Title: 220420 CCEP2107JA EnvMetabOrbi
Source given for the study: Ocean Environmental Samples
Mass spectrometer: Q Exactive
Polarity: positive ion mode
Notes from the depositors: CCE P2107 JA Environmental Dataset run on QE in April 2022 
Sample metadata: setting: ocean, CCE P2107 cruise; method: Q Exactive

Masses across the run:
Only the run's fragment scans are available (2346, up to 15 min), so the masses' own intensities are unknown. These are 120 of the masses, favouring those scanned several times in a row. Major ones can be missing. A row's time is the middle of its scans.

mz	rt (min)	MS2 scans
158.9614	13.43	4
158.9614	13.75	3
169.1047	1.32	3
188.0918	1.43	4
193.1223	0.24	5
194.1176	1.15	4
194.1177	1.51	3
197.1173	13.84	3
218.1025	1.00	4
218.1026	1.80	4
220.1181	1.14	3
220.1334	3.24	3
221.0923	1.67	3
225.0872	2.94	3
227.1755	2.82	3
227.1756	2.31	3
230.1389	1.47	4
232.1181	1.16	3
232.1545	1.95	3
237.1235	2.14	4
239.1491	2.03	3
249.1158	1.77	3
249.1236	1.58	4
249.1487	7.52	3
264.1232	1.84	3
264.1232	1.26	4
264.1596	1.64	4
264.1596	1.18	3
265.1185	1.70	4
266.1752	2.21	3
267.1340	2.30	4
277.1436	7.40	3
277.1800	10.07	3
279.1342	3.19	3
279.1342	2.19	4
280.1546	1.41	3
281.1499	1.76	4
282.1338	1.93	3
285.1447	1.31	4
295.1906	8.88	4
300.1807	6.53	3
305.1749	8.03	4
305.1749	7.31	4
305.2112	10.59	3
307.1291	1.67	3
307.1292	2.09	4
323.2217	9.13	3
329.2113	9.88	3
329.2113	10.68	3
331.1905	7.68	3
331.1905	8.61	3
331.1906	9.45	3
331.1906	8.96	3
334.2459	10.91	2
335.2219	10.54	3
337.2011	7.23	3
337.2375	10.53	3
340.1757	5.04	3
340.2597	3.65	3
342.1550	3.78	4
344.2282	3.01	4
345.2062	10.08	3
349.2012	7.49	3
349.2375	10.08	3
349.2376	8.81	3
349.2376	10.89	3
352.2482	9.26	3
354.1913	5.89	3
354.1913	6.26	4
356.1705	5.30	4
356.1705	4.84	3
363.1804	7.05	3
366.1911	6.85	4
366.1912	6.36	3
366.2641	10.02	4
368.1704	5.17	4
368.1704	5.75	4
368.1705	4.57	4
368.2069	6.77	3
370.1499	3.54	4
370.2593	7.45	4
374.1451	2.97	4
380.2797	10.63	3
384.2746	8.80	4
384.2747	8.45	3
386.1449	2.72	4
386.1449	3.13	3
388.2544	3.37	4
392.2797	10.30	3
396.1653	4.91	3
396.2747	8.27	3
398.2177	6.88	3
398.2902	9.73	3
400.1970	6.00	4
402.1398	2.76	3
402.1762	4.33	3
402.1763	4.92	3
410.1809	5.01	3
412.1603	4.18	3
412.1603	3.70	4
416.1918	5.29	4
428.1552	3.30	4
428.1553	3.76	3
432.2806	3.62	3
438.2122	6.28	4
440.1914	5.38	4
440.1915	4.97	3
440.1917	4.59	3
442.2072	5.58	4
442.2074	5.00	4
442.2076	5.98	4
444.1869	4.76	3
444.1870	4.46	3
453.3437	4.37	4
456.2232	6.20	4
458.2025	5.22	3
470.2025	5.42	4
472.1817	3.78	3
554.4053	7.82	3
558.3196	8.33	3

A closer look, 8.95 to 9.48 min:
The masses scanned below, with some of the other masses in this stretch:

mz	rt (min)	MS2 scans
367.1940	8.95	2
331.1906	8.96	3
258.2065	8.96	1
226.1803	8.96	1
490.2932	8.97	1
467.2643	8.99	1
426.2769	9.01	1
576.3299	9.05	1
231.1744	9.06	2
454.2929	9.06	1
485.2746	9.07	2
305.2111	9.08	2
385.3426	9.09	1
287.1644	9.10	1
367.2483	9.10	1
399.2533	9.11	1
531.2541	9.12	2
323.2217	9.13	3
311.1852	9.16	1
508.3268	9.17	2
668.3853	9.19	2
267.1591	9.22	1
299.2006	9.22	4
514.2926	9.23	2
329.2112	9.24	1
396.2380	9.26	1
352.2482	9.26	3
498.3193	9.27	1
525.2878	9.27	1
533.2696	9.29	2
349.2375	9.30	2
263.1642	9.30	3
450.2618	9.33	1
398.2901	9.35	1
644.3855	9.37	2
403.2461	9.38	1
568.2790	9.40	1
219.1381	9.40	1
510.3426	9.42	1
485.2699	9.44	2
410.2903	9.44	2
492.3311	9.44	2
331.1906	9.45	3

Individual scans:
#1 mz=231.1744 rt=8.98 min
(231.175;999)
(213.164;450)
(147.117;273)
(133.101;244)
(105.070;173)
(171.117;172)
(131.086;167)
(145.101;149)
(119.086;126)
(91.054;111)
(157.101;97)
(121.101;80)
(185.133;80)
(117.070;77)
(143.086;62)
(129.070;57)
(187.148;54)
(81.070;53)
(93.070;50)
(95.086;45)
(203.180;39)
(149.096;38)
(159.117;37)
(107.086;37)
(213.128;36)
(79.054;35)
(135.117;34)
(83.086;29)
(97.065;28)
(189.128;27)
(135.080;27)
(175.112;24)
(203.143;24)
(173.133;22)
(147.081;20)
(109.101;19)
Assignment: The ion is C16H23O+.
Annotated peaks:
- 79.054 C6H7+
- 81.070 C6H9+
- 83.086 C6H11+
- 91.054 C7H7+
- 93.070 C7H9+
- 95.086 C7H11+
- 97.065 C6H9O+
- 105.070 C8H9+
- 107.086 C8H11+
- 109.101 C8H13+
- 117.070 C9H9+
- 119.086 C9H11+
- 129.070 C10H9+
- 135.117 C10H15+
- 143.086 C11H11+
- 147.081 C10H11O+
- 147.117 C11H15+
- 149.096 C10H13O+
- 157.101 C12H13+
- 159.117 C12H15+
- 171.117 C13H15+
- 173.133 C13H17+
- 175.112 C12H15O+
- 185.133 C14H17+
- 187.148 C14H19+
- 189.128 C13H17O+
- 203.143 C14H19O+
- 203.180 C15H23+
- 213.164 C16H21+
- 231.175 precursor

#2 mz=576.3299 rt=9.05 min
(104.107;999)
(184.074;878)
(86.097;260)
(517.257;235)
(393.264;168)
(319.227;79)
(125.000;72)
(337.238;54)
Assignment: Ion C28H51NO9P+, likely [M+H]+ of C28H50NO9P; structure open. Likely class: Glycerophospholipids.
Annotated peaks:
- 86.097 C5H12N+
- 104.107 C5H14NO+
- 125.000 C2H6O4P+
- 184.074 C5H15NO4P+
- 319.227 C20H31O3+
- 337.238 C20H33O4+
- 393.264 C23H37O5+
- 517.257 C25H42O9P+

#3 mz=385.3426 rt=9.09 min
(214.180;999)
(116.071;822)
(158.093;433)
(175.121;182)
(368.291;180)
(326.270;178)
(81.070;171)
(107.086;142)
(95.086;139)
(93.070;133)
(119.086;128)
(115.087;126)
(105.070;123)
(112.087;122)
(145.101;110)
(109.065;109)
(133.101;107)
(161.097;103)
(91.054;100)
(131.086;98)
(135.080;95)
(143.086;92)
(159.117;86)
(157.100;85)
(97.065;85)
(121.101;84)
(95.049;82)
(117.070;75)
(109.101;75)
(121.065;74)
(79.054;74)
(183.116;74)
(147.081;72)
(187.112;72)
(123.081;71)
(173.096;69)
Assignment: Neutral losses: C3H9N to 326.270. Small ions: 159.117 C12H15+, 158.093 C6H12N3O2+, 143.086 C11H11+, 123.081 C8H11O+, 121.065 C8H9O+, 119.086 C9H11+, 117.070 C9H9+, 116.071 C5H10NO2+, 115.087 C5H11N2O+, 112.087 C5H10N3+, 109.101 C8H13+, 109.065 C7H9O+, 107.086 C8H11+, 105.070 C8H9+, 97.065 C6H9O+, 95.086 C7H11+, 95.049 C6H7O+, 93.070 C7H9+, 91.054 C7H7+, 81.070 C6H9+, 79.054 C6H7+.

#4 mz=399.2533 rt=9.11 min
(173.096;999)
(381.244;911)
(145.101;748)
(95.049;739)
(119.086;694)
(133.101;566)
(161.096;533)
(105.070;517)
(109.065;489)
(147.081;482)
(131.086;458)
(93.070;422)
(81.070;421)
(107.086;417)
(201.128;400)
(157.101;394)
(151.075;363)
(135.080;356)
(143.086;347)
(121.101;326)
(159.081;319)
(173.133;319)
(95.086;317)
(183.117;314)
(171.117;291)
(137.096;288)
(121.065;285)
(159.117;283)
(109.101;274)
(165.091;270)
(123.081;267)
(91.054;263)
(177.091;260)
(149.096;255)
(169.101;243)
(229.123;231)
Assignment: Ion C25H35O4+, likely [M+H]+ of C25H34O4; structure open. Likely class: Prenol lipids.
Annotated peaks:
- 81.070 C6H9+
- 91.054 C7H7+
- 93.070 C7H9+
- 95.049 C6H7O+
- 95.086 C7H11+
- 105.070 C8H9+
- 107.086 C8H11+
- 109.065 C7H9O+
- 109.101 C8H13+
- 119.086 C9H11+
- 121.065 C8H9O+
- 123.081 C8H11O+
- 137.096 C9H13O+
- 143.086 C11H11+
- 147.081 C10H11O+
- 149.096 C10H13O+
- 151.075 C9H11O2+
- 157.101 C12H13+
- 159.081 C11H11O+
- 159.117 C12H15+
- 161.096 C11H13O+
- 165.091 C10H13O2+
- 169.101 C13H13+
- 171.117 C13H15+
- 173.096 C12H13O+
- 173.133 C13H17+
- 177.091 C11H13O2+
- 183.117 C14H15+
- 201.128 C14H17O+
- 229.123 C15H17O2+

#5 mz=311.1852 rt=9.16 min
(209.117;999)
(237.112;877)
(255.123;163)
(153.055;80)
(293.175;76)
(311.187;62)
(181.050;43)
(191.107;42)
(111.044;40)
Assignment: Ion C17H27O5+, likely [M+H]+ of C17H26O5; structure open.
Annotated peaks:
- 111.044 C6H7O2+
- 153.055 C8H9O3+
- 181.050 C9H9O4+
- 191.107 C12H15O2+
- 209.117 C12H17O3+
- 237.112 C13H17O4+
- 255.123 C13H19O5+
- 293.175 C17H25O4+
- 311.187 precursor

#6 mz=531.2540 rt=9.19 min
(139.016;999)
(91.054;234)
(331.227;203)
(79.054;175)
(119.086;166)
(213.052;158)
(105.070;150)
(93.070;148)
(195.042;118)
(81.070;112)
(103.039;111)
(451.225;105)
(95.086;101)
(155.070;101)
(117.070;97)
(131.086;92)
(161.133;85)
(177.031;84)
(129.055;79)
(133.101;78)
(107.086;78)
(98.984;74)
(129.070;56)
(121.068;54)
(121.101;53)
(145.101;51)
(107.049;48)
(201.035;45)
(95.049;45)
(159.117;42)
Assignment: Small ions: 161.133 C12H17+, 155.070 C8H11O3+, 129.070 C10H9+, 129.055 C6H9O3+, 119.086 C9H11+, 117.070 C9H9+, 107.086 C8H11+, 105.070 C8H9+, 103.039 C4H7O3+, 95.086 C7H11+, 93.070 C7H9+, 91.054 C7H7+, 81.070 C6H9+, 79.054 C6H7+. Tentative formulas, best first: C26H44O7PS+, score 0.10.

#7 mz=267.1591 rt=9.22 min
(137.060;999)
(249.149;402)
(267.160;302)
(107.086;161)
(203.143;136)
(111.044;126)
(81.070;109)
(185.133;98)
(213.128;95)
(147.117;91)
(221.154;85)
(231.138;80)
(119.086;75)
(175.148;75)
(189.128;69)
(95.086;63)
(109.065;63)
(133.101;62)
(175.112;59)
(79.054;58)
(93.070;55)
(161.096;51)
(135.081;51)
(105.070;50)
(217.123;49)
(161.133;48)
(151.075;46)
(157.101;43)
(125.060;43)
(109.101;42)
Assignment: The ion is C15H23O4+.
Annotated peaks:
- 79.054 C6H7+
- 81.070 C6H9+
- 93.070 C7H9+
- 95.086 C7H11+
- 105.070 C8H9+
- 107.086 C8H11+
- 109.065 C7H9O+
- 109.101 C8H13+
- 111.044 C6H7O2+
- 119.086 C9H11+
- 125.060 C7H9O2+
- 137.060 C8H9O2+
- 147.117 C11H15+
- 151.075 C9H11O2+
- 157.101 C12H13+
- 161.096 C11H13O+
- 161.133 C12H17+
- 175.112 C12H15O+
- 175.148 C13H19+
- 185.133 C14H17+
- 189.128 C13H17O+
- 203.143 C14H19O+
- 213.128 C15H17O+
- 217.123 C14H17O2+
- 221.154 C14H21O2+
- 231.138 C15H19O2+
- 249.149 C15H21O3+
- 267.160 precursor

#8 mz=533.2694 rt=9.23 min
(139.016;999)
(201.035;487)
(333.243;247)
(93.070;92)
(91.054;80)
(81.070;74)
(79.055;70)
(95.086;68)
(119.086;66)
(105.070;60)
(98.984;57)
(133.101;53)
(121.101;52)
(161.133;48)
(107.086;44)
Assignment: Small ions: 119.086 C9H11+, 105.070 C8H9+, 95.086 C7H11+, 93.070 C7H9+, 91.054 C7H7+, 81.070 C6H9+, 79.055 C6H7+.

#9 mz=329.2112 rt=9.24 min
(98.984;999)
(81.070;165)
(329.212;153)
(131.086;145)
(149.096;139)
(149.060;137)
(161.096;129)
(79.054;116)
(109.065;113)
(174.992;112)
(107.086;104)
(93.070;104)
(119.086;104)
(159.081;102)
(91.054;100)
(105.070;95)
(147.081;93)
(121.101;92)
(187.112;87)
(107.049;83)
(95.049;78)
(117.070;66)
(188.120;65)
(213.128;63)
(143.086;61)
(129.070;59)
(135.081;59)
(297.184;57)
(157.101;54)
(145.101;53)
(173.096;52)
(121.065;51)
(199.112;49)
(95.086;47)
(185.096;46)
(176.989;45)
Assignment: Best ion formula, uncertain: C21H29O3+.
Annotated peaks:
- 79.054 C6H7+
- 81.070 C6H9+
- 91.054 C7H7+
- 93.070 C7H9+
- 95.049 C6H7O+
- 95.086 C7H11+
- 105.070 C8H9+
- 107.049 C7H7O+
- 107.086 C8H11+
- 109.065 C7H9O+
- 117.070 C9H9+
- 119.086 C9H11+
- 121.065 C8H9O+
- 129.070 C10H9+
- 143.086 C11H11+
- 147.081 C10H11O+
- 149.060 C9H9O2+
- 149.096 C10H13O+
- 157.101 C12H13+
- 159.081 C11H11O+
- 161.096 C11H13O+
- 173.096 C12H13O+
- 185.096 C13H13O+
- 187.112 C13H15O+
- 199.112 C14H15O+
- 213.128 C15H17O+
- 297.184 C20H25O2+
- 329.212 precursor
Chance of each structure for C21H28O3 [M+H]+:
- Segesterone, C=C1CC2C3CCC4=CC(=O)CCC4C3CCC2(C)C1(O)C(C)=O: 0.07
- COC(=O)C1=CC=CC2C1(C)CCC(C)C2(C)CCc1ccoc1: 0.05
- other: 0.88

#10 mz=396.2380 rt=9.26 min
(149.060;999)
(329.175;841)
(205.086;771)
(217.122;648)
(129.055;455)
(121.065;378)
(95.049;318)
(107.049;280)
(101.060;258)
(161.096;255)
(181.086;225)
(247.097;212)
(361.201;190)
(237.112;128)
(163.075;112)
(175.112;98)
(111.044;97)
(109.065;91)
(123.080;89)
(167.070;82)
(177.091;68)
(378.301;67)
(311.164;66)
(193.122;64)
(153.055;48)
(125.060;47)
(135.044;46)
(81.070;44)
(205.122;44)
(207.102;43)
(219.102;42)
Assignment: Ion C21H34NO6+, likely [M+NH4]+ of C21H30O6; structure open.
Annotated peaks:
- 81.070 C6H9+
- 95.049 C6H7O+
- 101.060 C5H9O2+
- 107.049 C7H7O+
- 109.065 C7H9O+
- 111.044 C6H7O2+
- 121.065 C8H9O+
- 123.080 C8H11O+
- 125.060 C7H9O2+
- 129.055 C6H9O3+
- 135.044 C8H7O2+
- 149.060 C9H9O2+
- 153.055 C8H9O3+
- 161.096 C11H13O+
- 163.075 C10H11O2+
- 167.070 C9H11O3+
- 175.112 C12H15O+
- 177.091 C11H13O2+
- 181.086 C10H13O3+
- 193.122 C12H17O2+
- 205.086 C12H13O3+
- 205.122 C13H17O2+
- 207.102 C12H15O3+
- 217.122 C14H17O2+
- 219.102 C13H15O3+
- 237.112 C13H17O4+
- 311.164 C20H23O3+
- 329.175 C20H25O4+
- 361.201 C21H29O5+

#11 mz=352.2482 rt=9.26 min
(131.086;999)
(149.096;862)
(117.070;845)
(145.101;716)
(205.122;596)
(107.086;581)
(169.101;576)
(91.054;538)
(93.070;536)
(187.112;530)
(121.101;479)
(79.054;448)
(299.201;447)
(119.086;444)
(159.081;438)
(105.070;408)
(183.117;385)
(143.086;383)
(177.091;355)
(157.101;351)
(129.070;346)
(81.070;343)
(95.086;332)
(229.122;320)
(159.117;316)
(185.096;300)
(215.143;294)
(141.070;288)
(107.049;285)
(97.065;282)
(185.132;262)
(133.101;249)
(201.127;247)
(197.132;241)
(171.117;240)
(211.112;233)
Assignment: A weak lead: FA 20:5;O2, C20H30O4, [M+NH4]+.
Annotated peaks:
- 79.054 C6H7+
- 81.070 C6H9+
- 91.054 C7H7+
- 93.070 C7H9+
- 95.086 C7H11+
- 97.065 C6H9O+
- 105.070 C8H9+
- 107.049 C7H7O+
- 107.086 C8H11+
- 117.070 C9H9+
- 119.086 C9H11+
- 129.070 C10H9+
- 141.070 C11H9+
- 143.086 C11H11+
- 149.096 C10H13O+
- 157.101 C12H13+
- 159.081 C11H11O+
- 159.117 C12H15+
- 169.101 C13H13+
- 171.117 C13H15+
- 177.091 C11H13O2+
- 183.117 C14H15+
- 185.096 C13H13O+
- 185.132 C14H17+
- 187.112 C13H15O+
- 205.122 C13H17O2+
- 299.201 C20H27O2+

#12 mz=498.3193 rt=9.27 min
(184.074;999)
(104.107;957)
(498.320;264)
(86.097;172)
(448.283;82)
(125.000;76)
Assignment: A weak lead: LPC 15:0;O, C23H48NO8P, [M+H]+.
Annotated peaks:
- 86.097 C5H12N+
- 104.107 C5H14NO+
- 125.000 C2H6O4P+
- 184.074 C5H15NO4P+
- 448.283 C22H43NO6P+
- 498.320 precursor

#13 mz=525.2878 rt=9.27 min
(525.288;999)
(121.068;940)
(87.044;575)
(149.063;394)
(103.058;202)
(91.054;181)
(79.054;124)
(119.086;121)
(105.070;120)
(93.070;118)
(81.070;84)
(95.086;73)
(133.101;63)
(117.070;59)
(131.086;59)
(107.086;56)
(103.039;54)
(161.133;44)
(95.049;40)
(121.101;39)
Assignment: Tentative formulas, best first: C28H45O7S+, score 0.70. The first would be C28H44O7S as [M+H]+. Under C28H45O7S+: assigned ions: 161.133 C12H17+, 149.063 C6H13O2S+, 121.068 C5H13OS+, 119.086 C9H11+, 117.070 C9H9+, 107.086 C8H11+, 105.070 C8H9+, 103.058 C5H11S+, 103.039 C4H7O3+, 95.086 C7H11+, 95.049 C6H7O+, 93.070 C7H9+, 91.054 C7H7+, 87.044 C4H7O2+, 81.070 C6H9+, 79.054 C6H7+.

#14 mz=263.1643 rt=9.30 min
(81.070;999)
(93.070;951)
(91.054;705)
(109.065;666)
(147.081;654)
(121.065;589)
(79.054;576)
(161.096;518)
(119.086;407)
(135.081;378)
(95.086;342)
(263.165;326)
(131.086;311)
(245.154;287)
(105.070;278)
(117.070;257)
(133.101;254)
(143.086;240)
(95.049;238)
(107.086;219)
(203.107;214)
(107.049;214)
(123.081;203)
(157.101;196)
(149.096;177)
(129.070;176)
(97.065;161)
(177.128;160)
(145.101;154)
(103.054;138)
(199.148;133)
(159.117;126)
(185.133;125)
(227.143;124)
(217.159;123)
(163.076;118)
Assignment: The ion is C16H23O3+.
Annotated peaks:
- 79.054 C6H7+
- 81.070 C6H9+
- 91.054 C7H7+
- 93.070 C7H9+
- 95.049 C6H7O+
- 95.086 C7H11+
- 97.065 C6H9O+
- 103.054 C8H7+
- 105.070 C8H9+
- 107.049 C7H7O+
- 107.086 C8H11+
- 109.065 C7H9O+
- 117.070 C9H9+
- 119.086 C9H11+
- 121.065 C8H9O+
- 123.081 C8H11O+
- 129.070 C10H9+
- 143.086 C11H11+
- 147.081 C10H11O+
- 149.096 C10H13O+
- 157.101 C12H13+
- 159.117 C12H15+
- 161.096 C11H13O+
- 163.076 C10H11O2+
- 177.128 C12H17O+
- 185.133 C14H17+
- 199.148 C15H19+
- 203.107 C13H15O2+
- 217.159 C15H21O+
- 227.143 C16H19O+
- 245.154 C16H21O2+
- 263.165 precursor

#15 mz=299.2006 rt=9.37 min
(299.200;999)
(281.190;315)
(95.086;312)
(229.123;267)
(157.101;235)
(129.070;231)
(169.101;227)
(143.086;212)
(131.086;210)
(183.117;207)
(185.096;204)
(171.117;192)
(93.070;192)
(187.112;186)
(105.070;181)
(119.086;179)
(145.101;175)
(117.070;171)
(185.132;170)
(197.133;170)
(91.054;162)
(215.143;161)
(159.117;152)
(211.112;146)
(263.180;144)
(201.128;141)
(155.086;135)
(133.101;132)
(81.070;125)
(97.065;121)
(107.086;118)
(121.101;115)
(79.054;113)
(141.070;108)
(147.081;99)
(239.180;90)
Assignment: The ion is C20H27O2+.
Annotated peaks:
- 79.054 C6H7+
- 81.070 C6H9+
- 91.054 C7H7+
- 93.070 C7H9+
- 95.086 C7H11+
- 97.065 C6H9O+
- 105.070 C8H9+
- 107.086 C8H11+
- 117.070 C9H9+
- 119.086 C9H11+
- 129.070 C10H9+
- 141.070 C11H9+
- 143.086 C11H11+
- 147.081 C10H11O+
- 155.086 C12H11+
- 157.101 C12H13+
- 159.117 C12H15+
- 169.101 C13H13+
- 171.117 C13H15+
- 183.117 C14H15+
- 185.096 C13H13O+
- 185.132 C14H17+
- 187.112 C13H15O+
- 197.133 C15H17+
- 201.128 C14H17O+
- 211.112 C15H15O+
- 215.143 C15H19O+
- 229.123 C15H17O2+
- 239.180 C18H23+
- 263.180 C20H23+
- 281.190 C20H25O+
- 299.200 precursor

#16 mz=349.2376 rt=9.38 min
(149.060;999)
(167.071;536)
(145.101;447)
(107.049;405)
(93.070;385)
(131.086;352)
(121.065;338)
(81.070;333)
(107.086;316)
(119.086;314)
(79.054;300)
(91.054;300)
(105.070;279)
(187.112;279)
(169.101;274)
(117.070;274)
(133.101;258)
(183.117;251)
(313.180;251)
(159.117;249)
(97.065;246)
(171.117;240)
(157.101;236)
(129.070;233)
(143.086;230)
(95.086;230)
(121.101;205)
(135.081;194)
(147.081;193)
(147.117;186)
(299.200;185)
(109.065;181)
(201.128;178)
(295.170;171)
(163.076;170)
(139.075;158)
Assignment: The ion is C21H33O4+.
Annotated peaks:
- 79.054 C6H7+
- 81.070 C6H9+
- 91.054 C7H7+
- 93.070 C7H9+
- 95.086 C7H11+
- 97.065 C6H9O+
- 105.070 C8H9+
- 107.049 C7H7O+
- 107.086 C8H11+
- 109.065 C7H9O+
- 117.070 C9H9+
- 119.086 C9H11+
- 121.065 C8H9O+
- 129.070 C10H9+
- 139.075 C8H11O2+
- 143.086 C11H11+
- 147.081 C10H11O+
- 147.117 C11H15+
- 149.060 C9H9O2+
- 157.101 C12H13+
- 159.117 C12H15+
- 163.076 C10H11O2+
- 167.071 C9H11O3+
- 169.101 C13H13+
- 171.117 C13H15+
- 183.117 C14H15+
- 187.112 C13H15O+
- 201.128 C14H17O+
- 299.200 C20H27O2+

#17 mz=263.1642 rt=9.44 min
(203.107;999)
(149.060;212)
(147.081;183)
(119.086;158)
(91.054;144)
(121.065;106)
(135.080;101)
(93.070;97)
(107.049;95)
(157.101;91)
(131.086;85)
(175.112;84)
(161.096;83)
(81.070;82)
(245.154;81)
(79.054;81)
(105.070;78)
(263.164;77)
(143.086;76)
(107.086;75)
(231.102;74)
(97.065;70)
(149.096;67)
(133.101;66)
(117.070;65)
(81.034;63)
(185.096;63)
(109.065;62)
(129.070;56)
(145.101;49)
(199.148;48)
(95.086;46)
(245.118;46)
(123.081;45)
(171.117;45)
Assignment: The ion is C16H23O3+.
Annotated peaks:
- 79.054 C6H7+
- 81.034 C5H5O+
- 81.070 C6H9+
- 91.054 C7H7+
- 93.070 C7H9+
- 95.086 C7H11+
- 97.065 C6H9O+
- 105.070 C8H9+
- 107.049 C7H7O+
- 107.086 C8H11+
- 109.065 C7H9O+
- 117.070 C9H9+
- 119.086 C9H11+
- 121.065 C8H9O+
- 123.081 C8H11O+
- 129.070 C10H9+
- 143.086 C11H11+
- 147.081 C10H11O+
- 149.060 C9H9O2+
- 149.096 C10H13O+
- 157.101 C12H13+
- 161.096 C11H13O+
- 171.117 C13H15+
- 175.112 C12H15O+
- 185.096 C13H13O+
- 199.148 C15H19+
- 203.107 C13H15O2+
- 245.154 C16H21O2+
- 263.164 precursor

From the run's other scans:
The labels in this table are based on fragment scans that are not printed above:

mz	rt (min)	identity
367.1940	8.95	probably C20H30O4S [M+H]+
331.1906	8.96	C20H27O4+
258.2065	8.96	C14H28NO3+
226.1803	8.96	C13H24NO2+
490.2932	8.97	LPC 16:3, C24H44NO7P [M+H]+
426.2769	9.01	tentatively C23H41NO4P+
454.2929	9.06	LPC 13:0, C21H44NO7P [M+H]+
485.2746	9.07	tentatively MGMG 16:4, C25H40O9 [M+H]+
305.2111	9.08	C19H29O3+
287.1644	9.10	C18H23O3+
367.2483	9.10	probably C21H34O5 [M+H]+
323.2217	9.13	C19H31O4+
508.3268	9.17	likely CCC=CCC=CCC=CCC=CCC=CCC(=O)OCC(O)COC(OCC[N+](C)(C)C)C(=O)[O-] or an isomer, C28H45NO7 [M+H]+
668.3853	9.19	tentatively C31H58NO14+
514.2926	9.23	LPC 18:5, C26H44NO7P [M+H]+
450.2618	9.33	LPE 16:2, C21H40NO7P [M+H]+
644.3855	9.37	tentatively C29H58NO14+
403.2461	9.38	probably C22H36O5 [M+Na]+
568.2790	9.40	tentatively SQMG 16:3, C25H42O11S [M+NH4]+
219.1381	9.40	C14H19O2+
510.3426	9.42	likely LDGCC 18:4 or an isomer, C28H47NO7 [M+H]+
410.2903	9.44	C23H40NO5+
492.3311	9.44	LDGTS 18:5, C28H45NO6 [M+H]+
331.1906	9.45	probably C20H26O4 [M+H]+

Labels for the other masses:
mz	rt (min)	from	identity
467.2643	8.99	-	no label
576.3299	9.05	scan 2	probably C28H50NO9P [M+H]+
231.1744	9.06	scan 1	C16H23O+
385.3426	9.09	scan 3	no label
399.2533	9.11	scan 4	probably C25H34O4 [M+H]+
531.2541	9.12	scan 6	no label
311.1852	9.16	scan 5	probably C17H26O5 [M+H]+
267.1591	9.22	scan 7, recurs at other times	C15H23O4+ (perhaps background, or a peak's tail)
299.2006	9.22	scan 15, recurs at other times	C20H27O2+ (perhaps background, or a peak's tail)
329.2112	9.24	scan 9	tentatively C21H29O3+
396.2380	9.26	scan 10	probably C21H30O6 [M+NH4]+
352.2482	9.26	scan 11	tentatively FA 20:5;O2, C20H30O4 [M+NH4]+
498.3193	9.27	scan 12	tentatively LPC 15:0;O, C23H48NO8P [M+H]+
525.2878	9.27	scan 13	no label
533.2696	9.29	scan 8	no label
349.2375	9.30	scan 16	C21H33O4+
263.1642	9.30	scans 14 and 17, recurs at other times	C16H23O3+ (perhaps background, or a peak's tail)
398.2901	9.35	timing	probably [M+NH4]+ of the molecule that gives 403.2461 (C22H36O5)
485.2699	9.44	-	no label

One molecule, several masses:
- At 9.38 min, 2 masses probably come from one molecule, C22H36O5: 403.2461 [M+Na]+ and 398.2901 [M+NH4]+.